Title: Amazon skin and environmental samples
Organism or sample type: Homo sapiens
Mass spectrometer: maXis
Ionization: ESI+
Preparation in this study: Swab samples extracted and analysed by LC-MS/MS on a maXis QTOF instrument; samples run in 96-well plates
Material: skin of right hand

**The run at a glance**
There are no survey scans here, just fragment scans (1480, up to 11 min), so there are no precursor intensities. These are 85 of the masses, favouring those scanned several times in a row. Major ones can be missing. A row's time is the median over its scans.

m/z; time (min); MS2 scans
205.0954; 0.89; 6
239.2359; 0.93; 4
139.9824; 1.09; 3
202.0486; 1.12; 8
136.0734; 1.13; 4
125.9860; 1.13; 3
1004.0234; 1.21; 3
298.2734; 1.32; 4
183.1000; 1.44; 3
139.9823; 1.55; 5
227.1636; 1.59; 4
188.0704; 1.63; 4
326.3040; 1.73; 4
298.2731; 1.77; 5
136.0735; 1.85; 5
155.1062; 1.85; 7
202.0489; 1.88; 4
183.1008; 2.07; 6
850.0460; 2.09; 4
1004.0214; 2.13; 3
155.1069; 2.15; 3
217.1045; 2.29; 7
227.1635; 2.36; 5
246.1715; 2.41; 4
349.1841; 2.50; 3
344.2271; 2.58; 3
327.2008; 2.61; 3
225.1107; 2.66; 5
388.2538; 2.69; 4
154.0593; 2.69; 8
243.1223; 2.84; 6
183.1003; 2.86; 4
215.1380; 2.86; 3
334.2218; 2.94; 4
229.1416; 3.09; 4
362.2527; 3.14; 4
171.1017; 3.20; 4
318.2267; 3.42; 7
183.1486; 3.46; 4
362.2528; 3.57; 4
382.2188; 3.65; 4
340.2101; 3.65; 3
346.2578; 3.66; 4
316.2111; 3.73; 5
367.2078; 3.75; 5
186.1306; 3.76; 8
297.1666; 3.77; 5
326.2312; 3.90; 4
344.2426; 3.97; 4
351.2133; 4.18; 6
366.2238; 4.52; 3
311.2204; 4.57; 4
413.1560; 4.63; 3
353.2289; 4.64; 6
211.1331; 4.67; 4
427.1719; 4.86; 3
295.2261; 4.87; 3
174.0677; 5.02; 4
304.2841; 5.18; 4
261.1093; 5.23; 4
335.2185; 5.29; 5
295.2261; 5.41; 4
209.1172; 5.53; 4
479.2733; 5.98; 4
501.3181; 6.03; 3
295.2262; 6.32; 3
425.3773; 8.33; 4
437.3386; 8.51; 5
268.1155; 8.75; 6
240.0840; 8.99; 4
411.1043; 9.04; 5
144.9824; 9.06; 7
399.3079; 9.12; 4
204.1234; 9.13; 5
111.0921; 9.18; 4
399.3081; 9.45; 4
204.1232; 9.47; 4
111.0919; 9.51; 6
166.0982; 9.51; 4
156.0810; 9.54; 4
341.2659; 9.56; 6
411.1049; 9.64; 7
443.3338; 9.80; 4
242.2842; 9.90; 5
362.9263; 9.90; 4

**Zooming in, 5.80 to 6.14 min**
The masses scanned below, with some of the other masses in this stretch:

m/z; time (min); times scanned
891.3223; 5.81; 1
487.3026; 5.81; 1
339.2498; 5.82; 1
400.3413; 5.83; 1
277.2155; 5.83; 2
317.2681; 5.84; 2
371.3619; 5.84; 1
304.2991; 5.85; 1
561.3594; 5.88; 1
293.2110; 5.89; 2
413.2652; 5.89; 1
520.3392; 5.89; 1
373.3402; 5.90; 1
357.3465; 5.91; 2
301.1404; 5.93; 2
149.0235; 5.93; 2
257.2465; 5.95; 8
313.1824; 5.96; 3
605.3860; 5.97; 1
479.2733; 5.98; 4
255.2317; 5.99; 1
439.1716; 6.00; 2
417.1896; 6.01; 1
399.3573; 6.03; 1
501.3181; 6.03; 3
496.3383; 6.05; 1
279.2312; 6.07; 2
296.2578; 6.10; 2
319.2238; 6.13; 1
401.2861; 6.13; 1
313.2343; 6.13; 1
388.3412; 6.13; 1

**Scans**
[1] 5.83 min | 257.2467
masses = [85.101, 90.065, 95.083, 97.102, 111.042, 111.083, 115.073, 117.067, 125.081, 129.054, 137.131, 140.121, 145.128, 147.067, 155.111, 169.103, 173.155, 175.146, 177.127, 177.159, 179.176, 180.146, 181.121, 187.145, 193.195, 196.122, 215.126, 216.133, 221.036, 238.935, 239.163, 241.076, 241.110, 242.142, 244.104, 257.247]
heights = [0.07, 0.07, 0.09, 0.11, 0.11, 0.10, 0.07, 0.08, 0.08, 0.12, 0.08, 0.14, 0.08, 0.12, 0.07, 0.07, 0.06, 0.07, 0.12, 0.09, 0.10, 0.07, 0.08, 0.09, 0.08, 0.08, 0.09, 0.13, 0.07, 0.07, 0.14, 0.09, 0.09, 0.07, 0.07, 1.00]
Tentative composition C16H33O2+. A better scan would help confirm this.

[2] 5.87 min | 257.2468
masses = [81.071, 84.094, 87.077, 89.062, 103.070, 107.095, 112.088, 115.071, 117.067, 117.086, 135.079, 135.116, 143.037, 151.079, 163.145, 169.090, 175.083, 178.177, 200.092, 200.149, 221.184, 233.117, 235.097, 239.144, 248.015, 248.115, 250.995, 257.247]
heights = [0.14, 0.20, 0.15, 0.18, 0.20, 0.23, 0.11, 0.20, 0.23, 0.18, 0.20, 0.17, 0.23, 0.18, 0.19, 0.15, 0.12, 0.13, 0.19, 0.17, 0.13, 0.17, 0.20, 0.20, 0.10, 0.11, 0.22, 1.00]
Tentative composition C16H33O2+. A better scan would help confirm this. Much of the strong signal is not assigned to this ion.

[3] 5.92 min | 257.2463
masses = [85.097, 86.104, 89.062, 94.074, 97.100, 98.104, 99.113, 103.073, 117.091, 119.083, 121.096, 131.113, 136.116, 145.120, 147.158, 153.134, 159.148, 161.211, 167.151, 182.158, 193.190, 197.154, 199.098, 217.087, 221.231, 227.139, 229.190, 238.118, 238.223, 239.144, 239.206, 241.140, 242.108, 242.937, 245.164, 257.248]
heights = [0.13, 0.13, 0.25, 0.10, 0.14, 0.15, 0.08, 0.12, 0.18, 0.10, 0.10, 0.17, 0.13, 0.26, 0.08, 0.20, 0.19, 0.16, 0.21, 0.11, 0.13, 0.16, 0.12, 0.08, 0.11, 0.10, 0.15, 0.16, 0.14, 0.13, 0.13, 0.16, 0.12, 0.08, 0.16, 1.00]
Tentative composition C16H33O2+. A better scan would help confirm this. Much of the strong signal is not assigned to this ion.

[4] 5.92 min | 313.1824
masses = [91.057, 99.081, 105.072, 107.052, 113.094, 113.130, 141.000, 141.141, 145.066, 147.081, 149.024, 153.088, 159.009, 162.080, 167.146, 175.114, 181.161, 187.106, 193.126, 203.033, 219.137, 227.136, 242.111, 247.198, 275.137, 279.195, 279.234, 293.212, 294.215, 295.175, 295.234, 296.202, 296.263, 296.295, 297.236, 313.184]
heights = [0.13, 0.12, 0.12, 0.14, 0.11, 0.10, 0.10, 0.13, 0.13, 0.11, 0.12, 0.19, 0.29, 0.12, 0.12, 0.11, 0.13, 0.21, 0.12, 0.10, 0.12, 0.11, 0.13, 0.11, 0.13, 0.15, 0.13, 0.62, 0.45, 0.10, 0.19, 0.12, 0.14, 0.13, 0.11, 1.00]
Losses from the precursor: H2S to 279.195. By mass alone: 99.081 C6H11O+.

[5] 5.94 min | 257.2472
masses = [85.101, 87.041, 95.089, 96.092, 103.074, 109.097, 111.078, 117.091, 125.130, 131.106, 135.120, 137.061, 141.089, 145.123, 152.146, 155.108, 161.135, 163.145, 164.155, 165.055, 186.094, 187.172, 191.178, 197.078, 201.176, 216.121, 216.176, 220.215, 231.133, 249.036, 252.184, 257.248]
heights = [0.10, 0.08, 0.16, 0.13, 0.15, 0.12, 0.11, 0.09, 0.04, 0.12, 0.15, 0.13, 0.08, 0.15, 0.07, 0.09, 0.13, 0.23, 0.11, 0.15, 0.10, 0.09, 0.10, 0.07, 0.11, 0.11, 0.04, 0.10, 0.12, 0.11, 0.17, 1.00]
Tentative composition C16H33O2+.

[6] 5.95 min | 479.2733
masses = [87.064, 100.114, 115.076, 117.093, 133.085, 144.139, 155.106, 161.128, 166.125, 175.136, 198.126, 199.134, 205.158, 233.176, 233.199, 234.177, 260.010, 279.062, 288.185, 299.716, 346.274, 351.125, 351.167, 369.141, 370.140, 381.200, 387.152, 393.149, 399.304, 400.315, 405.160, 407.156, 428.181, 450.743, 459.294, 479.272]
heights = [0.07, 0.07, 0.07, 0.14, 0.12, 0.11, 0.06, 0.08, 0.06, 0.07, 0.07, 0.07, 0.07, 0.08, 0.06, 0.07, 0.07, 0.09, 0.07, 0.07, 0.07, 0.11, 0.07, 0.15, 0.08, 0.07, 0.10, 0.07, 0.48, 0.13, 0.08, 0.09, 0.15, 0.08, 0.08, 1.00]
Losses from the precursor: HPO3 to 399.304. By mass alone: 144.139 C8H18NO+, 115.076 C6H11O2+.

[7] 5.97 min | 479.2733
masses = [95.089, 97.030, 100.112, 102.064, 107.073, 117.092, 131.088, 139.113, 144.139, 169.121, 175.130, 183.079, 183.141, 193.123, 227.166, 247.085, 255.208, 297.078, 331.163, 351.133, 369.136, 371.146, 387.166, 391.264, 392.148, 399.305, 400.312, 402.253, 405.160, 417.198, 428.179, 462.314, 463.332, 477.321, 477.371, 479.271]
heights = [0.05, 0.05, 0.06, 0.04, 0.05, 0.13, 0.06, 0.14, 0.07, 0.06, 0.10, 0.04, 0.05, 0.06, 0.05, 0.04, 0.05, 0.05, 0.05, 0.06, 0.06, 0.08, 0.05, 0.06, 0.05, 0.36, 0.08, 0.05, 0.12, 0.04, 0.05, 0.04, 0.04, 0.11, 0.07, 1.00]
Losses from the precursor: HPO3 to 399.305. By mass alone: 144.139 C8H18NO+, 139.113 C9H15O+, 117.092 C6H13O2+, 100.112 C6H14N+.

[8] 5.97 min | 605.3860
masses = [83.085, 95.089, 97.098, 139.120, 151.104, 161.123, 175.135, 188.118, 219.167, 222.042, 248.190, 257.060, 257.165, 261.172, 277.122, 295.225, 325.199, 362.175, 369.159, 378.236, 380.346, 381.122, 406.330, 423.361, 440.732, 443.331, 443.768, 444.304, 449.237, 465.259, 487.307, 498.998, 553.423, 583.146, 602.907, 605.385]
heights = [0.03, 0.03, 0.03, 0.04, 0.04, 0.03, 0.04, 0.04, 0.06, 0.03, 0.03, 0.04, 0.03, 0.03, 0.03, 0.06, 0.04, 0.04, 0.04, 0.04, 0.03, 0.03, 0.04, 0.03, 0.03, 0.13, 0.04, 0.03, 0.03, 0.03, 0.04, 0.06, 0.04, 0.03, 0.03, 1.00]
Losses from the precursor: C6H10O5 to 443.331. By mass alone: 83.085 C6H11+.

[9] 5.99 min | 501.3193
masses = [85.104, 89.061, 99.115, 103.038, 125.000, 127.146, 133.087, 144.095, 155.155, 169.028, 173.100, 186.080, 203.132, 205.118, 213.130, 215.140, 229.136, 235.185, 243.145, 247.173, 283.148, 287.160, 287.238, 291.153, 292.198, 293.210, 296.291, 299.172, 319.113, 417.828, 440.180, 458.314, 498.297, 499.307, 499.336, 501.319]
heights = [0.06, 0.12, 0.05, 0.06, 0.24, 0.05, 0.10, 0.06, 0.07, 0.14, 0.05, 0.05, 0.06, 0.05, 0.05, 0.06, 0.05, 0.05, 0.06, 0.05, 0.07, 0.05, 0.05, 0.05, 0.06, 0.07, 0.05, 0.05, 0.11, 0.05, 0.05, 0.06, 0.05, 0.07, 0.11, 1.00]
Tentative composition C23H50O9P+. This ion alone may not settle the call.

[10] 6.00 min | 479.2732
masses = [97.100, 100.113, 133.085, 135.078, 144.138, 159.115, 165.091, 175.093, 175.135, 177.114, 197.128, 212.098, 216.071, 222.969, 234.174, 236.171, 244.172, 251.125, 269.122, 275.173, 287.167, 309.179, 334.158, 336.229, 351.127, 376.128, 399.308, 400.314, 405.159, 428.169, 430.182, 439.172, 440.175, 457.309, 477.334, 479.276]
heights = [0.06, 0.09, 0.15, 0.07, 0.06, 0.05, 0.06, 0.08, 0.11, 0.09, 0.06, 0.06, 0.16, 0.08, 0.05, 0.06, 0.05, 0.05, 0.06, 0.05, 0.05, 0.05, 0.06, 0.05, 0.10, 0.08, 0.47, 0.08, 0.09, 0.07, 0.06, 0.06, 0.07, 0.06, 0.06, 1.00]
Losses from the precursor: HPO3 to 399.308. By mass alone: 100.113 C6H14N+, 97.100 C7H13+.

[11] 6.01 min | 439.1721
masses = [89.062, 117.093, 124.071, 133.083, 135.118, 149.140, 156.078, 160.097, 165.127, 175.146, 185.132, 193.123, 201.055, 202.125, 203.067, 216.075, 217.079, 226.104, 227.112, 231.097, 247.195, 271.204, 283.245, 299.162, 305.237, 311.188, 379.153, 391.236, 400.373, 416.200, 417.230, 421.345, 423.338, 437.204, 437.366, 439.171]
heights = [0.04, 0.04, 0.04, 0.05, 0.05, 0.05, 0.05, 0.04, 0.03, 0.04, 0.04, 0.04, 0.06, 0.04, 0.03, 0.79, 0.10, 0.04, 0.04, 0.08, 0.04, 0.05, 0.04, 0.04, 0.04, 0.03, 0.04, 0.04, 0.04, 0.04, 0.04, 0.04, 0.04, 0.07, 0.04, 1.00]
C23H28NaO7+; most likely C23H28O7 as [M+Na]+. No structure assigned.
Fragment ions:
- 165.127: C11H17O+
- 185.132: C14H17+
- 193.123: C12H17O2+
- 201.055: C12H9O3+
- 203.067: C10H12NaO3+
- 216.075: C11H13NaO3+•
- 227.112: C8H19O7+
- 299.162: C17H24NaO3+
- 379.153: C21H24NaO5+
- 439.171: precursor
Structure candidates for C23H28O7 [M+Na]+, most likely first:
- C=CCc1cc(OC)c(OC(C)C(O)c2ccc(OC(C)=O)c(OC)c2)c(OC)c1 (in silico) (0.13)
- C=CCc1cc(OC)c(OC(C)C(=O)c2cc(OC)c(OC)c(OC)c2)c(OC)c1 (0.05)
- CC=Cc1cc(OC)c(OC(C)C(=O)c2cc(OC)c(OC)c(OC)c2)c(OC)c1 (0.05)
- none of these (0.77)

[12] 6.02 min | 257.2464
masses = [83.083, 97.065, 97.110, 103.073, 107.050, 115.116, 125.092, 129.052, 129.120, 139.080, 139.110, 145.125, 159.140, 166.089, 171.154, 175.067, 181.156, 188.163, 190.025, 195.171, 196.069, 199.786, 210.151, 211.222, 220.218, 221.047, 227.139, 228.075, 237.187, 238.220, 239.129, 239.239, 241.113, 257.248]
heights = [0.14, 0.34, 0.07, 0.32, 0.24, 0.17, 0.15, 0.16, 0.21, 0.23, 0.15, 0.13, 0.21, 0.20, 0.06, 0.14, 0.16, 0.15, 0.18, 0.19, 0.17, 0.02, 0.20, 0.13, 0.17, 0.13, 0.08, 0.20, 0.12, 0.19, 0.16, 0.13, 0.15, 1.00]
Tentative composition C16H33O2+. A better scan would help confirm this. Much of the strong signal is not assigned to this ion.

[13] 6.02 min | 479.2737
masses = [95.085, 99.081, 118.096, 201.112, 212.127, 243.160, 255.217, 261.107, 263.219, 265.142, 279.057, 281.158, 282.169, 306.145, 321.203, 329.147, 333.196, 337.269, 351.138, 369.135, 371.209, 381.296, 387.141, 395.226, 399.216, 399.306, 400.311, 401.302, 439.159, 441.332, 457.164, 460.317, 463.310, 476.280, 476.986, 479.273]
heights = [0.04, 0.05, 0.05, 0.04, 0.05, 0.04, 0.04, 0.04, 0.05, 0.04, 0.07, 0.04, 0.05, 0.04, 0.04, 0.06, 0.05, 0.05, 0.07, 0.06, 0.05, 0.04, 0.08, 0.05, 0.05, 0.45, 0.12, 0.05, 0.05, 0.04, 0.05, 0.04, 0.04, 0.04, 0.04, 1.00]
Losses from the precursor: HPO3 to 399.306. By mass alone: 99.081 C6H11O+, 95.085 C7H11+.

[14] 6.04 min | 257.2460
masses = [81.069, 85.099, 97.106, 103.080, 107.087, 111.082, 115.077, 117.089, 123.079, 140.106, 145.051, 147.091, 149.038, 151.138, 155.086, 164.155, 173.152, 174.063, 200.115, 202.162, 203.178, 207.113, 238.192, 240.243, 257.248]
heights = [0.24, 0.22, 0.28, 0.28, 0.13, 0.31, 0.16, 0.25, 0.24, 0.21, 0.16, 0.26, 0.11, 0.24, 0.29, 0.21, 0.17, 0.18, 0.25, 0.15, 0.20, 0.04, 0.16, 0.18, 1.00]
Tentative composition C16H33O2+. A better scan would help confirm this. Much of the strong signal is not assigned to this ion.

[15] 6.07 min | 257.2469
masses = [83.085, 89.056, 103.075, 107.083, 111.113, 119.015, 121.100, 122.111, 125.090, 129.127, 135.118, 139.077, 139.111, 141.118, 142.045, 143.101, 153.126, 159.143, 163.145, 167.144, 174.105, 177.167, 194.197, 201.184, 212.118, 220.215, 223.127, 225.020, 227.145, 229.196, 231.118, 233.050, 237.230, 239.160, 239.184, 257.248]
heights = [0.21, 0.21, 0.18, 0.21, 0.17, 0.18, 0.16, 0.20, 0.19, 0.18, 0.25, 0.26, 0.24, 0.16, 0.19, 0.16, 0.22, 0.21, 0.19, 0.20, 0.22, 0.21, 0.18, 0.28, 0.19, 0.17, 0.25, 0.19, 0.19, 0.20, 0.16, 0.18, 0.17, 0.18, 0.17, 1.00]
Tentative composition C16H33O2+. Much of the strong signal is not assigned to this ion.

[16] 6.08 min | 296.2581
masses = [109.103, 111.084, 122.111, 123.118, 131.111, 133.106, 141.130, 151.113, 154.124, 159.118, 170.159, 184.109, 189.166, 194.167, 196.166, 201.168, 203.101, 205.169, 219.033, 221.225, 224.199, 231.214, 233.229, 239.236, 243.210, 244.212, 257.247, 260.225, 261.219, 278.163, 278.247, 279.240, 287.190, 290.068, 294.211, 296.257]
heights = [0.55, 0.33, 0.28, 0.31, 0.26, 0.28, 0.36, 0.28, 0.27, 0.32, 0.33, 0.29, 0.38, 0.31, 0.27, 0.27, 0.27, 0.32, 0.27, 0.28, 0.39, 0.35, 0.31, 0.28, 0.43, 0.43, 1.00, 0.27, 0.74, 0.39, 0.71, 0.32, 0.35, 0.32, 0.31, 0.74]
Ion formula C18H34NO2+; adduct and structure open.

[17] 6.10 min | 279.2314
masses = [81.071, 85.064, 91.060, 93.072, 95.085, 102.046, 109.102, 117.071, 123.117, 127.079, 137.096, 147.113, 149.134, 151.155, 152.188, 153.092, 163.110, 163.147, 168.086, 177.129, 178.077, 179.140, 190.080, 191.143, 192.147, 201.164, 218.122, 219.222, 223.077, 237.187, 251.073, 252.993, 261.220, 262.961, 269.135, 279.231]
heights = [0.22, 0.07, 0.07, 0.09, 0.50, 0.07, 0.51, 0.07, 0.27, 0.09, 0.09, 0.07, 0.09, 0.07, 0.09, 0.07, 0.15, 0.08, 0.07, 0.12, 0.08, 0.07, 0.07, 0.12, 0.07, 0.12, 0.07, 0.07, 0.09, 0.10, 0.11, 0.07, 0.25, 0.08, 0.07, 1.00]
Ion formula C18H31O2+; adduct and structure open.

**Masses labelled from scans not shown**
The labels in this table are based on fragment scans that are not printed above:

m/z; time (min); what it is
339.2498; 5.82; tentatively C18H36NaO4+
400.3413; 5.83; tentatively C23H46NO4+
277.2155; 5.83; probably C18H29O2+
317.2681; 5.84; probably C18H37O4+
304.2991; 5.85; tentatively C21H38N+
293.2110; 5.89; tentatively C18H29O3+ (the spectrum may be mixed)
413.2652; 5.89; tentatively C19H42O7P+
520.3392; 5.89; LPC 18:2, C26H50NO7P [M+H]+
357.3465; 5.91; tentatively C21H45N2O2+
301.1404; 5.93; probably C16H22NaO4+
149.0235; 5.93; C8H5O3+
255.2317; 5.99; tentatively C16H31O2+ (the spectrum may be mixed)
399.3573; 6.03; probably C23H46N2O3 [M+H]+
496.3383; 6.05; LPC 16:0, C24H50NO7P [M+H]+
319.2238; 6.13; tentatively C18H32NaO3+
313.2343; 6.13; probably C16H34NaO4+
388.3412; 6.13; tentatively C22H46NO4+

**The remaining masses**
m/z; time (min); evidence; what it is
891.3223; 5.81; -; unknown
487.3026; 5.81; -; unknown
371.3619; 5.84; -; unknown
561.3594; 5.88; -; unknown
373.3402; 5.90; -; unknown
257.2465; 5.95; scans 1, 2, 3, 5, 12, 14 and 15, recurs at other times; tentatively C16H33O2+ (perhaps background, or a peak's tail)
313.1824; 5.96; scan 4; unknown
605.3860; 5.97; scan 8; unknown
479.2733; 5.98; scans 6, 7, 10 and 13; unknown
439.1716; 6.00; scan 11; probably C23H28O7 [M+Na]+
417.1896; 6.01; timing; probably [M+H]+ of the molecule that gives 439.1716 (C23H28O7)
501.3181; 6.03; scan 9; tentatively C23H50O9P+
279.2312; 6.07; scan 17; probably C18H31O2+
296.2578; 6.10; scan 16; probably C18H34NO2+
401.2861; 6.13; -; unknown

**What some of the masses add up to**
- At 6.00 min, 2 masses probably come from one molecule, C23H28O7: 439.1716 [M+Na]+ and 417.1896 [M+H]+.